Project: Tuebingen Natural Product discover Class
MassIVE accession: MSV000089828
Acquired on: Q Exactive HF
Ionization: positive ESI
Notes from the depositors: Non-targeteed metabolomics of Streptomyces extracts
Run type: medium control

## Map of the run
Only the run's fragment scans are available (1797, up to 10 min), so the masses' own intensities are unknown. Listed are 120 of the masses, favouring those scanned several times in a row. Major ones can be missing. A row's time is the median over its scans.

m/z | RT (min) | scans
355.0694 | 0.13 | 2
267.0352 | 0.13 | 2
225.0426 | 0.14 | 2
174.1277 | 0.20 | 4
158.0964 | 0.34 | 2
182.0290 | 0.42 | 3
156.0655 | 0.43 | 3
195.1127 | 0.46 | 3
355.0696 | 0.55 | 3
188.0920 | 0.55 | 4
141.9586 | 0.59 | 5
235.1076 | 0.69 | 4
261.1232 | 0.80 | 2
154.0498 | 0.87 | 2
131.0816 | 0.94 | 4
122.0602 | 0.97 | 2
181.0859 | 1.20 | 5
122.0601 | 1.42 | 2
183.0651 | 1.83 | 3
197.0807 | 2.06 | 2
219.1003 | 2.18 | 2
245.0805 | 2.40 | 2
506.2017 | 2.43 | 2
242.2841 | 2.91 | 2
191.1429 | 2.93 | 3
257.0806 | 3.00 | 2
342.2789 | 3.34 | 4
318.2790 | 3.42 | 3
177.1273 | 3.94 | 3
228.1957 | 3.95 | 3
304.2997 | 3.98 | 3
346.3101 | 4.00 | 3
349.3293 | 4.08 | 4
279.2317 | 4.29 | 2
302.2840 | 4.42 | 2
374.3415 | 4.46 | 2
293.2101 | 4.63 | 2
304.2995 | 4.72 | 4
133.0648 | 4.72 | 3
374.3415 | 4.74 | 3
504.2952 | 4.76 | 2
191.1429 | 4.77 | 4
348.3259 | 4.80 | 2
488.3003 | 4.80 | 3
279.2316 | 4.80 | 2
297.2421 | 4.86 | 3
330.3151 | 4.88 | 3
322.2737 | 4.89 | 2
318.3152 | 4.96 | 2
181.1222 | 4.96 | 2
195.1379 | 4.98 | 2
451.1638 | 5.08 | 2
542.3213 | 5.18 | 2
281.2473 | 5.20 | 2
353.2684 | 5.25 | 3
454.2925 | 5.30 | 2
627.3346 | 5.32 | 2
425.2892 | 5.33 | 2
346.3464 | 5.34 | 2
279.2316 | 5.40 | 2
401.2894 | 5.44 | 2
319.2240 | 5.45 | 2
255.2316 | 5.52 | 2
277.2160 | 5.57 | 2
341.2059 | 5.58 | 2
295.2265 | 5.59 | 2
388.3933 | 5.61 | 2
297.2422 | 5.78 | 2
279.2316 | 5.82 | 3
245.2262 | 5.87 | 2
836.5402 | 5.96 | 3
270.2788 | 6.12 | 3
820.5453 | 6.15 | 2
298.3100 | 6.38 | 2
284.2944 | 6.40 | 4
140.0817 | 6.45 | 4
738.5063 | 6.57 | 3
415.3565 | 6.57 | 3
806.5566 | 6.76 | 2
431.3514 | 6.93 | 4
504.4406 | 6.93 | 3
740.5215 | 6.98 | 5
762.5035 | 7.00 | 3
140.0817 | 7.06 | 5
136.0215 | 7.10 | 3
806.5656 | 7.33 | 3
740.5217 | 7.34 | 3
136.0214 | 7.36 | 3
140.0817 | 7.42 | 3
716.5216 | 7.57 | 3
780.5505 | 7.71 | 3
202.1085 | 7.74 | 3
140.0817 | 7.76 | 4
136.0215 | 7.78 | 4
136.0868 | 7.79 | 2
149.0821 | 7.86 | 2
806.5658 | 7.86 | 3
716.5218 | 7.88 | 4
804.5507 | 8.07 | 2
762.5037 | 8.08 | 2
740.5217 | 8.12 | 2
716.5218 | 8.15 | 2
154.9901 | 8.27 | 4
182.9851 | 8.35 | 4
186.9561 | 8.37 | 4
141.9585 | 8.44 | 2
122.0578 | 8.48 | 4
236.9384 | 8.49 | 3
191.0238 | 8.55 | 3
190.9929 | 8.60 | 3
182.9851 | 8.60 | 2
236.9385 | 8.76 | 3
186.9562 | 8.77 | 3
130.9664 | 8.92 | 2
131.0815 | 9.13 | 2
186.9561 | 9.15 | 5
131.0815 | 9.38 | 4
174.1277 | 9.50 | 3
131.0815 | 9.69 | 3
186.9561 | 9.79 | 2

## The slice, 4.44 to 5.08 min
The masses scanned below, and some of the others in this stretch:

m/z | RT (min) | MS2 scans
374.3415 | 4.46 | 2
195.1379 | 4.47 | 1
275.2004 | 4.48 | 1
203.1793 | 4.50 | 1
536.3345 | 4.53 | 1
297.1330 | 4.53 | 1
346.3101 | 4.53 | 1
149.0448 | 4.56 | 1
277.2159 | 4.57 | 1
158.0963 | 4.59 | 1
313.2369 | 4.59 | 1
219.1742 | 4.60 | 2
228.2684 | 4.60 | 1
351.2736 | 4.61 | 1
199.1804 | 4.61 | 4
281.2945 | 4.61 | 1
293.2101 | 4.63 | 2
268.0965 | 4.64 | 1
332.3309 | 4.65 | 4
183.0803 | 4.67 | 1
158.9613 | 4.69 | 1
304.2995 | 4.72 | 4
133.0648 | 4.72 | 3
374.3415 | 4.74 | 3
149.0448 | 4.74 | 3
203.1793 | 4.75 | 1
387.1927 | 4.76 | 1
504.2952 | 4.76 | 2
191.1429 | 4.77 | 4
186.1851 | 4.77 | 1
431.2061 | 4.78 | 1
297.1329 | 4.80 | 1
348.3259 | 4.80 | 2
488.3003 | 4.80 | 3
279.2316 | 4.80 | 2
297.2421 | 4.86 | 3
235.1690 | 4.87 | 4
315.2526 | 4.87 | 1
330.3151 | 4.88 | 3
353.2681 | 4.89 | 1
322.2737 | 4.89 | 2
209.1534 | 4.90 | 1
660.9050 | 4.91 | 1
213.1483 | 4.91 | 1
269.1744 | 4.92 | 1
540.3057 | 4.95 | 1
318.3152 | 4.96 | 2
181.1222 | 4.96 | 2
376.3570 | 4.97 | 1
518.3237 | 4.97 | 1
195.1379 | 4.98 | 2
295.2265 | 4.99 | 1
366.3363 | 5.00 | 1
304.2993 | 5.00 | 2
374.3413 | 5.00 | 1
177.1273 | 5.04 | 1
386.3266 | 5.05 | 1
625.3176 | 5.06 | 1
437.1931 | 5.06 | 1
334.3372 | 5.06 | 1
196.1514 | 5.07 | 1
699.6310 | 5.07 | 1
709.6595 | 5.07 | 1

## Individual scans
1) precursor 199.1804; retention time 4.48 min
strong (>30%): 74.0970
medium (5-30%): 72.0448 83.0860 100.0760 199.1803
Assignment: Likely formula C11H22N2O ([M+H]+, ion C11H23N2O+). Confidence 0.96. Class: Organic carbonic acids and derivatives.
Ranked candidates for C11H22N2O [M+H]+: 3-cyclohexyl-1,1-diethylurea, CCN(CC)C(=O)NC1CCCCC1, p=20%; not listed, p=80%
Annotated peaks: 199.1803: C11H23N2O+ (precursor); 100.0760: C5H10NO+ (loss of C6H13N); 83.0860: C6H11+; 74.0970: C4H12N+; 72.0448: C3H6NO+

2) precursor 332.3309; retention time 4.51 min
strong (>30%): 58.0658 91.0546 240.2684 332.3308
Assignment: [M]+ of C23H42N: Benzyl-dimethyl-tetradecylammonium, CCCCCCCCCCCCCC[N+](C)(C)Cc1ccccc1, or an isomer much like it. Confidence 0.97.
Annotated peaks: 332.3308: C23H42N+ (precursor); 240.2684: C16H34N+ (loss of C7H8); 91.0546: C7H7+; 58.0658: C3H8N+

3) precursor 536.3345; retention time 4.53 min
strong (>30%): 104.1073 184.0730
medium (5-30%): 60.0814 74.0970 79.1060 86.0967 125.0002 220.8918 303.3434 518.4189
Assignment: A weak lead: LPC 18:2;O, C26H50NO8P, [M+H]+. Confidence 0.93.
Annotated peaks: 184.0730: C5H15NO4P+; 125.0002: C2H6O4P+; 104.1073: C5H14NO+; 86.0967: C5H12N+; 74.0970: C4H12N+; 60.0814: C3H10N+

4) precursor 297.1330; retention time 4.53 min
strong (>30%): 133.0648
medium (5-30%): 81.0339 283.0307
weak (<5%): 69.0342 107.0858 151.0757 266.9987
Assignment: Likely formula C15H20O6 ([M+H]+, ion C15H21O6+). Confidence 0.93. Class: Benzene and substituted derivatives.
Annotated peaks: 133.0648: C9H9O+; 107.0858: C8H11+; 81.0339: C5H5O+; 69.0342: C4H5O+

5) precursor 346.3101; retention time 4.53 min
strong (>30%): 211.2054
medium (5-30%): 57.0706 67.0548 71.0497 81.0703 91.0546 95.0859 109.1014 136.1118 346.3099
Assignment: Likely formula C23H40NO ([M]+, ion C23H40NO+). Confidence 0.96. Class: Benzene and substituted derivatives.
Ranked candidates for C23H40NO [M]+: CCCCCCCCCCC(=O)CCC[N+](C)(C)Cc1ccccc1 (in silico), p=17%; not listed, p=83%
Annotated peaks: 346.3099: C23H40NO+ (precursor); 211.2054: C14H27O+; 136.1118: C9H14N+; 109.1014: C8H13+; 95.0859: C7H11+; 91.0546: C7H7+; 81.0703: C6H9+; 71.0497: C4H7O+; 67.0548: C5H7+; 57.0706: C4H9+

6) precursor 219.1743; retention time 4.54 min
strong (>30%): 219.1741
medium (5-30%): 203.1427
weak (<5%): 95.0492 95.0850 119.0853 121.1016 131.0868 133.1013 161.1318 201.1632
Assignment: Ion formula C15H23O+; adduct and structure open. Confidence 1.00.
Annotated peaks: 219.1741: C15H23O+ (precursor); 203.1427: C14H19O+ (loss of CH4); 201.1632: C15H21+ (loss of H2O); 161.1318: C12H17+ (loss of C3H6O); 133.1013: C10H13+ (loss of C5H10O); 121.1016: C9H13+ (loss of C6H10O); 119.0853: C9H11+; 95.0850: C7H11+; 95.0492: C6H7O+

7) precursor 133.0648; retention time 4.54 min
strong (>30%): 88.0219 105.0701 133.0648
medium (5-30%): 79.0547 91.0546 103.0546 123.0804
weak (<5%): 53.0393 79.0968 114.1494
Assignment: Ion formula C9H9O+; adduct and structure open. Confidence 1.00.
Annotated peaks: 133.0648: C9H9O+ (precursor); 105.0701: C8H9+ (loss of CO); 103.0546: C8H7+ (loss of CH2O); 91.0546: C7H7+ (loss of C2H2O); 79.0547: C6H7+ (loss of C3H2O)

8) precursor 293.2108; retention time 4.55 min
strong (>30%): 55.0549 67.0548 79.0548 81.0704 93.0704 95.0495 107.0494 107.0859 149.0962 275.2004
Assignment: Likely formula C18H28O3 ([M+H]+, ion C18H29O3+). Confidence 0.80.
Annotated peaks: 275.2004: C18H27O2+ (loss of H2O); 149.0962: C10H13O+; 107.0859: C8H11+; 107.0494: C7H7O+; 95.0495: C6H7O+; 93.0704: C7H9+; 81.0704: C6H9+; 79.0548: C6H7+; 67.0548: C5H7+; 55.0549: C4H7+

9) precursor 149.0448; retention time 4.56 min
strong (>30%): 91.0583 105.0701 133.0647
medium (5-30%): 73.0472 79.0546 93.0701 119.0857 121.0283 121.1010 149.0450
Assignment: Small ions: 79.0546 C6H7+.

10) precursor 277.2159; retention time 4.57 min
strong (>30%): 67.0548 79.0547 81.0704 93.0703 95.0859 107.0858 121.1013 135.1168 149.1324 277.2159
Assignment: Ion formula C18H29O2+; adduct and structure open. Confidence 1.00.
Annotated peaks: 277.2159: C18H29O2+ (precursor); 149.1324: C11H17+; 135.1168: C10H15+; 121.1013: C9H13+; 107.0858: C8H11+; 95.0859: C7H11+; 93.0703: C7H9+; 81.0704: C6H9+; 79.0547: C6H7+; 67.0548: C5H7+

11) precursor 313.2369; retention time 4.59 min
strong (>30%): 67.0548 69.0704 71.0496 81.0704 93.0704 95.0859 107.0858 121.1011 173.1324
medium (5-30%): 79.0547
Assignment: Ion formula C18H33O4+; adduct and structure open. Confidence 1.00.
Annotated peaks: 121.1011: C9H13+; 107.0858: C8H11+; 95.0859: C7H11+; 93.0704: C7H9+; 81.0704: C6H9+; 79.0547: C6H7+; 71.0496: C4H7O+; 69.0704: C5H9+; 67.0548: C5H7+

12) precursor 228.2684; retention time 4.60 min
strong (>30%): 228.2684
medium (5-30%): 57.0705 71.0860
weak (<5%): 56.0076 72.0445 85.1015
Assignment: Ion formula C15H34N+; adduct and structure open. Confidence 1.00. Class: Organonitrogen compounds.
Annotated peaks: 228.2684: C15H34N+ (precursor); 85.1015: C6H13+; 71.0860: C5H11+; 57.0705: C4H9+

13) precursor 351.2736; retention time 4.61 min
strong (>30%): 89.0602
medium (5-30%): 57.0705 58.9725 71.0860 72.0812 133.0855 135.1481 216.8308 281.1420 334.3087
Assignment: Likely formula C18H38O6 ([M+H]+, ion C18H39O6+). Confidence 0.94. Class: Organooxygen compounds.
Ranked candidates for C18H38O6 [M+H]+: 3,6,9,12,15-Pentaoxatricosan-1-ol, CCCCCCCCOCCOCCOCCOCCOCCO, p=46%; not listed, p=54%
Annotated peaks: 133.0855: C6H13O3+; 89.0602: C4H9O2+; 71.0860: C5H11+; 57.0705: C4H9+

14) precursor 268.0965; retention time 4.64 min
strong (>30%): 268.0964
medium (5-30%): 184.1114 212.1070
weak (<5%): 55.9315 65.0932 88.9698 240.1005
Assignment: Ion formula C16H14NO3+; adduct and structure open. Confidence 0.95. Class: Coumarins and derivatives. A better scan would help confirm this.
Annotated peaks: 268.0964: C16H14NO3+ (precursor); 212.1070: C14H14NO+ (loss of C2O2)

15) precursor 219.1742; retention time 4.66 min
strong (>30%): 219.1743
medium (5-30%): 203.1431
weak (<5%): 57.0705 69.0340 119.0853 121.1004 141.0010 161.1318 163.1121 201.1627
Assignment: Ion formula C15H23O+; adduct and structure open. Confidence 0.99.
Annotated peaks: 219.1743: C15H23O+ (precursor); 203.1431: C14H19O+ (loss of CH4); 163.1121: C11H15O+ (loss of C4H8); 161.1318: C12H17+ (loss of C3H6O); 119.0853: C9H11+; 69.0340: C4H5O+; 57.0705: C4H9+

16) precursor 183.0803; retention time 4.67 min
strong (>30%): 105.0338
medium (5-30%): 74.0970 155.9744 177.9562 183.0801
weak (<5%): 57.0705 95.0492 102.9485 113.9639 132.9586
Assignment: Benzophenone, O=C(c1ccccc1)c1ccccc1; C13H10O, [M+H]+. No standard was run. Confidence 0.94. Class: Benzene and substituted derivatives.
Ranked candidates for C13H10O [M+H]+: Benzophenone, O=C(c1ccccc1)c1ccccc1, p=94%; not listed, p=6%
Annotated peaks: 183.0801: C13H11O+ (precursor); 105.0338: C7H5O+ benzoyl; 95.0492: C6H7O+ (loss of C7H4)

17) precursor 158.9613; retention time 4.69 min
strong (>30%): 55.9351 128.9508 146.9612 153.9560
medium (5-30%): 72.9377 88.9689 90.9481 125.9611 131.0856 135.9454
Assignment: Likely inorganic or metal-containing ion. Confidence 0.80.

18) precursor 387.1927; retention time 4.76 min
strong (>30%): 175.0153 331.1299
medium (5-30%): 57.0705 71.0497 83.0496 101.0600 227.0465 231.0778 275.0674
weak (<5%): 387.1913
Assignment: Best ion formula, uncertain: C21H27N2O5+. Confidence 0.75.
Annotated peaks: 387.1913: C21H27N2O5+ (precursor); 331.1299: C17H19N2O5+ (loss of C4H8); 275.0674: C13H11N2O5+; 231.0778: C12H11N2O3+; 227.0465: C12H7N2O3+; 101.0600: C5H9O2+; 83.0496: C5H7O+; 71.0497: C4H7O+; 57.0705: C4H9+

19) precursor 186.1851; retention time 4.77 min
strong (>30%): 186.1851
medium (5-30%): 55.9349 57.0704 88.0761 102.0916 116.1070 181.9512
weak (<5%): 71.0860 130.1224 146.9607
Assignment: [M+H]+ of C11H23NO; probably undecanamide, CCCCCCCCCCC(N)=O or a near isomer. Confidence 0.70. Class: Fatty Acyls.
Annotated peaks: 186.1851: C11H24NO+ (precursor); 130.1224: C7H16NO+ (loss of C4H8); 116.1070: C6H14NO+ (loss of C5H10); 102.0916: C5H12NO+ (loss of C6H12); 88.0761: C4H10NO+ (loss of C7H14); 71.0860: C5H11+; 57.0704: C4H9+

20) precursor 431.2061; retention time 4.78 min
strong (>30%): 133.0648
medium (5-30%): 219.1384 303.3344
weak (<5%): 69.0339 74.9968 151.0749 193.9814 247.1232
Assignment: Likely formula C24H30O7 ([M+H]+, ion C24H31O7+). Confidence 0.86. Class: Benzene and substituted derivatives.
Annotated peaks: 219.1384: C14H19O2+; 133.0648: C9H9O+; 69.0339: C4H5O+

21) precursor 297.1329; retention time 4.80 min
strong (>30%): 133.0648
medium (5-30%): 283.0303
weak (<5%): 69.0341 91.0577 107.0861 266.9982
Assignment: Likely formula C15H20O6 ([M+H]+, ion C15H21O6+). Confidence 0.92. Class: Benzene and substituted derivatives.
Annotated peaks: 133.0648: C9H9O+

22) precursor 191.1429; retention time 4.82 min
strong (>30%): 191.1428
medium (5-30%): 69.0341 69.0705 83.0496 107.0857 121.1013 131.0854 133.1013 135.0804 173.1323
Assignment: Likely formula C13H18O ([M+H]+, ion C13H19O+). Confidence 0.74. Class: Organooxygen compounds.
Ranked candidates for C13H18O [M+H]+: 4-[(E)-but-2-enylidene]-3,5,5-trimethylcyclohex-2-en-1-one, CC=CC=C1C(C)=CC(=O)CC1(C)C, p=28%; Damascenone, CC=CC(=O)C1=C(C)C=CCC1(C)C, p=26%; 1,5,9-trimethylbicyclo[4.3.1]deca-4,8-dien-3-one, CC1=CC(=O)CC2(C)CC1CC=C2C, p=4%; 4,8,8a-trimethyl-1,4a,5,6-tetrahydronaphthalen-2-one, CC1=CC(=O)CC2(C)C(C)=CCCC12, p=4%; 5,5,7-trimethyl-3,4,4a,6-tetrahydronaphthalen-2-one, CC1=CC2=CC(=O)CCC2C(C)(C)C1, p=3%; not listed, p=35%
Annotated peaks: 191.1428: C13H19O+ (precursor); 173.1323: C13H17+ (loss of H2O); 135.0804: C9H11O+ (loss of C4H8); 133.1013: C10H13+ (loss of C3H6O); 131.0854: C10H11+ (loss of C3H8O); 121.1013: C9H13+ (loss of C4H6O); 107.0857: C8H11+ (loss of C5H8O); 83.0496: C5H7O+; 69.0705: C5H9+; 69.0341: C4H5O+

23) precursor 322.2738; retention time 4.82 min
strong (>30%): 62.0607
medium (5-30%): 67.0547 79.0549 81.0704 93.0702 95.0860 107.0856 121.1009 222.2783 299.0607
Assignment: A weak lead: NAE 18:3, C20H35NO2, [M+H]+. Confidence 0.95.
Annotated peaks: 121.1009: C9H13+; 107.0856: C8H11+; 95.0860: C7H11+; 93.0702: C7H9+; 81.0704: C6H9+; 79.0549: C6H7+; 67.0547: C5H7+; 62.0607: C2H8NO+

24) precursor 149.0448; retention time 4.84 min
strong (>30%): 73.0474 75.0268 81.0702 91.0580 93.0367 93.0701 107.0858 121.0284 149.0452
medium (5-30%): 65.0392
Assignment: Unknown.

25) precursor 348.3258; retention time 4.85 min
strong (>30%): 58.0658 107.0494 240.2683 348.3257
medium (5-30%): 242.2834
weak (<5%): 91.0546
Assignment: Ion formula C23H42NO+; adduct and structure open. Confidence 0.99.
Ranked candidates for C23H42NO [M]+: CCCCCCCCCCCCCC[N+](C)(C)Cc1cccc(O)c1 (in silico), p=8%; CCCCCCCCCCCCCC[N+](C)(C)C(O)c1ccccc1 (in silico), p=4%; not listed, p=88%
Annotated peaks: 348.3257: C23H42NO+ (precursor); 240.2683: C16H34N+; 107.0494: C7H7O+; 58.0658: C3H8N+

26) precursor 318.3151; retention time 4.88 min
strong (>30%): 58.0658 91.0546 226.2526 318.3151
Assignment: [M]+ of C22H40N; probably Benzalkonium, CCCCCCCCCCCCC[N+](C)(C)Cc1ccccc1 or a near isomer. Confidence 0.79. Class: Benzene and substituted derivatives.
Annotated peaks: 318.3151: C22H40N+ (precursor); 226.2526: C15H32N+ (loss of C7H8); 91.0546: C7H7+; 58.0658: C3H8N+

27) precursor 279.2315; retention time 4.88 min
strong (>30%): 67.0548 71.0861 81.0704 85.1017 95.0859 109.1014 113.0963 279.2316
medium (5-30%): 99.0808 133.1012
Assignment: Ion formula C18H31O2+; adduct and structure open. Confidence 1.00. Class: Fatty Acyls.
Annotated peaks: 279.2316: C18H31O2+ (precursor); 133.1012: C10H13+; 113.0963: C7H13O+; 109.1014: C8H13+; 99.0808: C6H11O+; 95.0859: C7H11+; 85.1017: C6H13+; 81.0704: C6H9+; 71.0861: C5H11+; 67.0548: C5H7+

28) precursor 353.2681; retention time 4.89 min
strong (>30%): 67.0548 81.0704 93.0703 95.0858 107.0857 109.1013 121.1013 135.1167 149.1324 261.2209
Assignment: A weak lead: MG 18:3, C21H36O4, [M+H]+. Confidence 0.57.
Annotated peaks: 261.2209: C18H29O+ (loss of C3H8O3); 149.1324: C11H17+; 135.1167: C10H15+; 121.1013: C9H13+; 109.1013: C8H13+; 107.0857: C8H11+; 95.0858: C7H11+; 93.0703: C7H9+; 81.0704: C6H9+; 67.0548: C5H7+

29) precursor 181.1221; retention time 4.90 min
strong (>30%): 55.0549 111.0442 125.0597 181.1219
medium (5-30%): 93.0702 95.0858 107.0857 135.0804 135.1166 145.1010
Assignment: Ion formula C11H17O2+; adduct and structure open. Confidence 1.00.
Annotated peaks: 181.1219: C11H17O2+ (precursor); 145.1010: C11H13+ (loss of 2 H2O); 135.1166: C10H15+ (loss of CH2O2); 135.0804: C9H11O+ (loss of C2H6O); 125.0597: C7H9O2+ (loss of C4H8); 111.0442: C6H7O2+ (loss of C5H10); 107.0857: C8H11+ (loss of C3H6O2); 95.0858: C7H11+ (loss of C4H6O2); 93.0702: C7H9+ (loss of C4H8O2); 55.0549: C4H7+

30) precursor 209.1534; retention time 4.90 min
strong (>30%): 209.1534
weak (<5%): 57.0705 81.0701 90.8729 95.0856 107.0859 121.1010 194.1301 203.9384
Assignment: Ion formula C13H21O2+; adduct and structure open. Confidence 0.96.
Annotated peaks: 209.1534: C13H21O2+ (precursor); 194.1301: C12H18O2+•; 121.1010: C9H13+ (loss of C4H8O2); 107.0859: C8H11+; 95.0856: C7H11+; 81.0701: C6H9+; 57.0705: C4H9+

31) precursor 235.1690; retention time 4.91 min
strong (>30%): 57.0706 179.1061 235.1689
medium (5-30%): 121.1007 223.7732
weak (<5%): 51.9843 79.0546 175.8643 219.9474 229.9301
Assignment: Likely formula C15H22O2 ([M+H]+, ion C15H23O2+). A better scan would help confirm this. Confidence 0.82.
Ranked candidates for C15H22O2 [M+H]+: 3,5-Ditert-butyl-4-hydroxybenzaldehyde, CC(C)(C)c1cc(C=O)cc(C(C)(C)C)c1O, p=22%; 3,5-Di-tert-butylbenzoic acid, CC(C)(C)c1cc(C(=O)O)cc(C(C)(C)C)c1, p=6%; 3,5-Di-tert-butylsalicylaldehyde, CC(C)(C)c1cc(C=O)c(O)c(C(C)(C)C)c1, p=5%; not listed, p=67%
Annotated peaks: 235.1689: C15H23O2+ (precursor); 179.1061: C11H15O2+ (loss of C4H8); 121.1007: C9H13+; 79.0546: C6H7+; 57.0706: C4H9+

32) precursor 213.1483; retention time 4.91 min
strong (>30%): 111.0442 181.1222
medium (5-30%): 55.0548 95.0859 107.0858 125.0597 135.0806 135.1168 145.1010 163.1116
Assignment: Ion formula C12H21O3+; adduct and structure open. Confidence 1.00.
Annotated peaks: 181.1222: C11H17O2+ (loss of CH4O); 163.1116: C11H15O+; 145.1010: C11H13+; 135.1168: C10H15+ (loss of C2H6O3); 135.0806: C9H11O+; 125.0597: C7H9O2+ (loss of C5H12O); 111.0442: C6H7O2+; 107.0858: C8H11+; 95.0859: C7H11+; 55.0548: C4H7+

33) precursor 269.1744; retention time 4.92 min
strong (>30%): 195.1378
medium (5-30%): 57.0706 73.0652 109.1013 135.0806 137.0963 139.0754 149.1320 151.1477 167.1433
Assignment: Likely formula C15H24O4 ([M+H]+, ion C15H25O4+). Confidence 0.90.
Annotated peaks: 195.1378: C12H19O2+ (loss of C3H6O2); 167.1433: C11H19O+; 151.1477: C11H19+; 149.1320: C11H17+; 139.0754: C8H11O2+; 137.0963: C9H13O+; 135.0806: C9H11O+; 109.1013: C8H13+; 73.0652: C4H9O+; 57.0706: C4H9+

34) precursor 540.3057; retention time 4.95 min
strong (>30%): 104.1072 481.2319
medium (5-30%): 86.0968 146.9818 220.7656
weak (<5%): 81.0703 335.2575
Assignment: Likely formula C26H48NO7P ([M+Na]+, ion C26H48NNaO7P+). Confidence 0.97. Class: Glycerophospholipids.
Annotated peaks: 146.9818: C2H5NaO4P+; 104.1072: C5H14NO+; 86.0968: C5H12N+

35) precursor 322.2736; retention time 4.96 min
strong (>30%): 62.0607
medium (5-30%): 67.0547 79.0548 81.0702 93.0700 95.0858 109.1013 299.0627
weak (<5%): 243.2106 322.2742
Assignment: A weak lead: NAE 18:3, C20H35NO2, [M+H]+. Confidence 0.93.
Annotated peaks: 322.2742: C20H36NO2+ (precursor); 243.2106: C18H27+; 109.1013: C8H13+; 95.0858: C7H11+; 93.0700: C7H9+; 81.0702: C6H9+; 79.0548: C6H7+; 67.0547: C5H7+; 62.0607: C2H8NO+

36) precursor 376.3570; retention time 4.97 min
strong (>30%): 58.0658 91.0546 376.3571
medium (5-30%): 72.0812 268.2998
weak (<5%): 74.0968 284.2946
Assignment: Likely formula C25H46NO ([M]+, ion C25H46NO+). Confidence 0.93. Class: Benzene and substituted derivatives.
Ranked candidates for C25H46NO [M]+: C[N+](C)(CCCCCCCCCCCCCCCCO)Cc1ccccc1 (in silico), p=18%; not listed, p=82%
Annotated peaks: 376.3571: C25H46NO+ (precursor); 268.2998: C18H38N+; 91.0546: C7H7+; 74.0968: C4H12N+; 72.0812: C4H10N+; 58.0658: C3H8N+

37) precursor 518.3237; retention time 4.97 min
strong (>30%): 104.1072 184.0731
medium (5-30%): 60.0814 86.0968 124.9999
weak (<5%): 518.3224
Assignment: Comes out with scan 34, and the two masses fit one molecule, C26H48NO7P, as [M+Na]+ there and [M+H]+ here. Level 3: LPC 18:3 | C26H48NO7P | [M+H]+.
Annotated peaks: 518.3224: C26H49NO7P+ (precursor); 184.0731: C5H15NO4P+; 124.9999: C2H6O4P+; 104.1072: C5H14NO+; 86.0968: C5H12N+; 60.0814: C3H10N+

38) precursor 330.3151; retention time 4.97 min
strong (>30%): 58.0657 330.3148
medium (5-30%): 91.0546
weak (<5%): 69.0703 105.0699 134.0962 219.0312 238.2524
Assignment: Tentatively benzyl-dimethyl-tetradec-13-enylazanium, C=CCCCCCCCCCCCC[N+](C)(C)Cc1ccccc1 or a related isomer (C23H40N, [M]+). Confidence 0.61. Class: Benzene and substituted derivatives.
Annotated peaks: 330.3148: C23H40N+ (precursor); 134.0962: C9H12N+; 105.0699: C8H9+; 91.0546: C7H7+; 58.0657: C3H8N+

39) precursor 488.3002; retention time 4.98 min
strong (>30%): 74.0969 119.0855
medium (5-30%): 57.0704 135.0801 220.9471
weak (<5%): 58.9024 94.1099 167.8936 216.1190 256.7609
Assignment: Tentative formulas, best first: C28H42NO6+ 0.56. If C28H42NO6+: assigned ions: 135.0801 C9H11O+, 119.0855 C9H11+, 57.0704 C4H9+.

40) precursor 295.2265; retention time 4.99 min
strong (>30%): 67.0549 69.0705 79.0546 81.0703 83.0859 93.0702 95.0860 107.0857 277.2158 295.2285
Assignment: Ion formula C18H31O3+; adduct and structure open. Confidence 1.00.
Annotated peaks: 295.2285: C18H31O3+ (precursor); 277.2158: C18H29O2+ (loss of H2O); 107.0857: C8H11+; 95.0860: C7H11+; 93.0702: C7H9+; 83.0859: C6H11+; 81.0703: C6H9+; 79.0546: C6H7+; 69.0705: C5H9+; 67.0549: C5H7+

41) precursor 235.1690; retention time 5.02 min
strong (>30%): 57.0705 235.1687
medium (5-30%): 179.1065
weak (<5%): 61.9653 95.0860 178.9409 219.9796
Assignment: Tentatively 3,5-Ditert-butyl-4-hydroxybenzaldehyde, CC(C)(C)c1cc(C=O)cc(C(C)(C)C)c1O or a related isomer (C15H22O2, [M+H]+). Confidence 0.57.
Ranked candidates for C15H22O2 [M+H]+: 3,5-Ditert-butyl-4-hydroxybenzaldehyde, CC(C)(C)c1cc(C=O)cc(C(C)(C)C)c1O, p=43%; 3,5-Di-tert-butylsalicylaldehyde, CC(C)(C)c1cc(C=O)c(O)c(C(C)(C)C)c1, p=6%; not listed, p=51%
Annotated peaks: 235.1687: C15H23O2+ (precursor); 179.1065: C11H15O2+ (loss of C4H8); 95.0860: C7H11+; 57.0705: C4H9+

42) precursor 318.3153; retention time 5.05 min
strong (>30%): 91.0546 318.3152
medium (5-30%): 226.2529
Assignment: Ion formula C22H40N+; adduct and structure open. Confidence 1.00. Class: Benzene and substituted derivatives.
Annotated peaks: 318.3152: C22H40N+ (precursor); 226.2529: C15H32N+ (loss of C7H8); 91.0546: C7H7+

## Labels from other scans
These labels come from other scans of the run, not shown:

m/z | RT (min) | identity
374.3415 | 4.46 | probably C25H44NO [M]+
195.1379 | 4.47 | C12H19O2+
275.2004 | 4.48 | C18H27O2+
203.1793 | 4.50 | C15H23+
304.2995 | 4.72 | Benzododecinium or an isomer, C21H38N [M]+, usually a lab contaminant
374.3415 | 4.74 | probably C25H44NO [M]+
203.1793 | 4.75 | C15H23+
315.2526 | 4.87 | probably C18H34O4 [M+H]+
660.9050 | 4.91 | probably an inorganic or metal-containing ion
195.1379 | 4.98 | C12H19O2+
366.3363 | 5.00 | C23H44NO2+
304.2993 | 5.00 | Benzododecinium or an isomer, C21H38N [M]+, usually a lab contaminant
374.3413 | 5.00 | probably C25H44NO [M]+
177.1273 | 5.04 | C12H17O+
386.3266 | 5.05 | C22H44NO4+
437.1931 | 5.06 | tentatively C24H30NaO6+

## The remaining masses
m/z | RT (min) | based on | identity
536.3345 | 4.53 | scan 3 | tentatively LPC 18:2;O, C26H50NO8P [M+H]+
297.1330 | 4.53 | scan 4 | probably C15H20O6 [M+H]+
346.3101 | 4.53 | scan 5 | probably C23H40NO [M]+
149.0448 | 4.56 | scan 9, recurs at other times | unassigned (perhaps background, or a peak's tail)
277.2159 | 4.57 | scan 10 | C18H29O2+
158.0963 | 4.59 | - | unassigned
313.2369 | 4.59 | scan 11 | C18H33O4+
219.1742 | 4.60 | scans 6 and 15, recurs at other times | C15H23O+ (perhaps background, or a peak's tail)
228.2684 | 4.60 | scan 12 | C15H34N+
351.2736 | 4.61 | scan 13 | probably C18H38O6 [M+H]+
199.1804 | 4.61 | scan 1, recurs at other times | probably C11H22N2O [M+H]+ (perhaps background, or a peak's tail)
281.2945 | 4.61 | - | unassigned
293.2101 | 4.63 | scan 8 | probably C18H28O3 [M+H]+
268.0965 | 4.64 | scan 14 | probably C16H14NO3+
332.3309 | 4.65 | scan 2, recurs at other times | Benzyl-dimethyl-tetradecylammonium or an isomer, C23H42N [M]+, usually a lab contaminant (perhaps background, or a peak's tail)
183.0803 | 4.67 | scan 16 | Benzophenone, C13H10O [M+H]+, usually a lab contaminant
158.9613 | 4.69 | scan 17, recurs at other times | probably an inorganic or metal-containing ion (perhaps background, or a peak's tail)
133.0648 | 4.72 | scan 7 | C9H9O+
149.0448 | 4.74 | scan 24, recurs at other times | unassigned (perhaps background, or a peak's tail)
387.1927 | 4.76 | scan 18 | tentatively C21H27N2O5+
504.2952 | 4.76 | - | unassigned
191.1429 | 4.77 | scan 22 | probably C13H18O [M+H]+
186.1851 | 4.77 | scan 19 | likely undecanamide or an isomer, C11H23NO [M+H]+
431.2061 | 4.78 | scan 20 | probably C24H30O7 [M+H]+
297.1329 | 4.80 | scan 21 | probably C15H20O6 [M+H]+
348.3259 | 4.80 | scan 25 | C23H42NO+
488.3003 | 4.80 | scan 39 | unassigned
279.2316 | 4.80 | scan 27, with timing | probably [M+H-2H2O]+ of the molecule that gives 315.2526 (C18H34O4)
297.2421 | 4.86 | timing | probably [M+H-H2O]+ of the molecule that gives 315.2526 (C18H34O4)
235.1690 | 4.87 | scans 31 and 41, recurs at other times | tentatively 3,5-Ditert-butyl-4-hydroxybenzaldehyde or an isomer, C15H22O2 [M+H]+, usually a lab contaminant (perhaps background, or a peak's tail)
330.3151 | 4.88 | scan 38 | tentatively benzyl-dimethyl-tetradec-13-enylazanium or an isomer, C23H40N [M]+
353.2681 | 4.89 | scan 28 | tentatively MG 18:3, C21H36O4 [M+H]+
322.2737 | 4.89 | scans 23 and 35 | tentatively NAE 18:3, C20H35NO2 [M+H]+
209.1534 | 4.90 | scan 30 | C13H21O2+
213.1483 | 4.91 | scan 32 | C12H21O3+
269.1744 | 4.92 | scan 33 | probably C15H24O4 [M+H]+
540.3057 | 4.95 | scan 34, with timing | probably [M+Na]+ of the molecule that gives 518.3237 (LPC 18:3)
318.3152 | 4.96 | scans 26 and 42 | likely Benzalkonium or an isomer, C22H40N [M]+, usually a lab contaminant
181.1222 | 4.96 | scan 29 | C11H17O2+
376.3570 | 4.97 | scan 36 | probably C25H46NO [M]+
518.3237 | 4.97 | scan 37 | LPC 18:3, C26H48NO7P [M+H]+
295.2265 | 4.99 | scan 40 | C18H31O3+
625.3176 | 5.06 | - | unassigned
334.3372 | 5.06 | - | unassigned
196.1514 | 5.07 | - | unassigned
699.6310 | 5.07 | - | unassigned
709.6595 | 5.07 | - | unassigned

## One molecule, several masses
- At 4.87 min, 3 masses probably come from one molecule, C18H34O4: 315.2526 [M+H]+, 297.2421 [M+H-H2O]+ and 279.2316 [M+H-2H2O]+.
- At 4.97 min, 2 masses probably come from one molecule, LPC 18:3 (C26H48NO7P): 518.3237 [M+H]+ and 540.3057 [M+Na]+.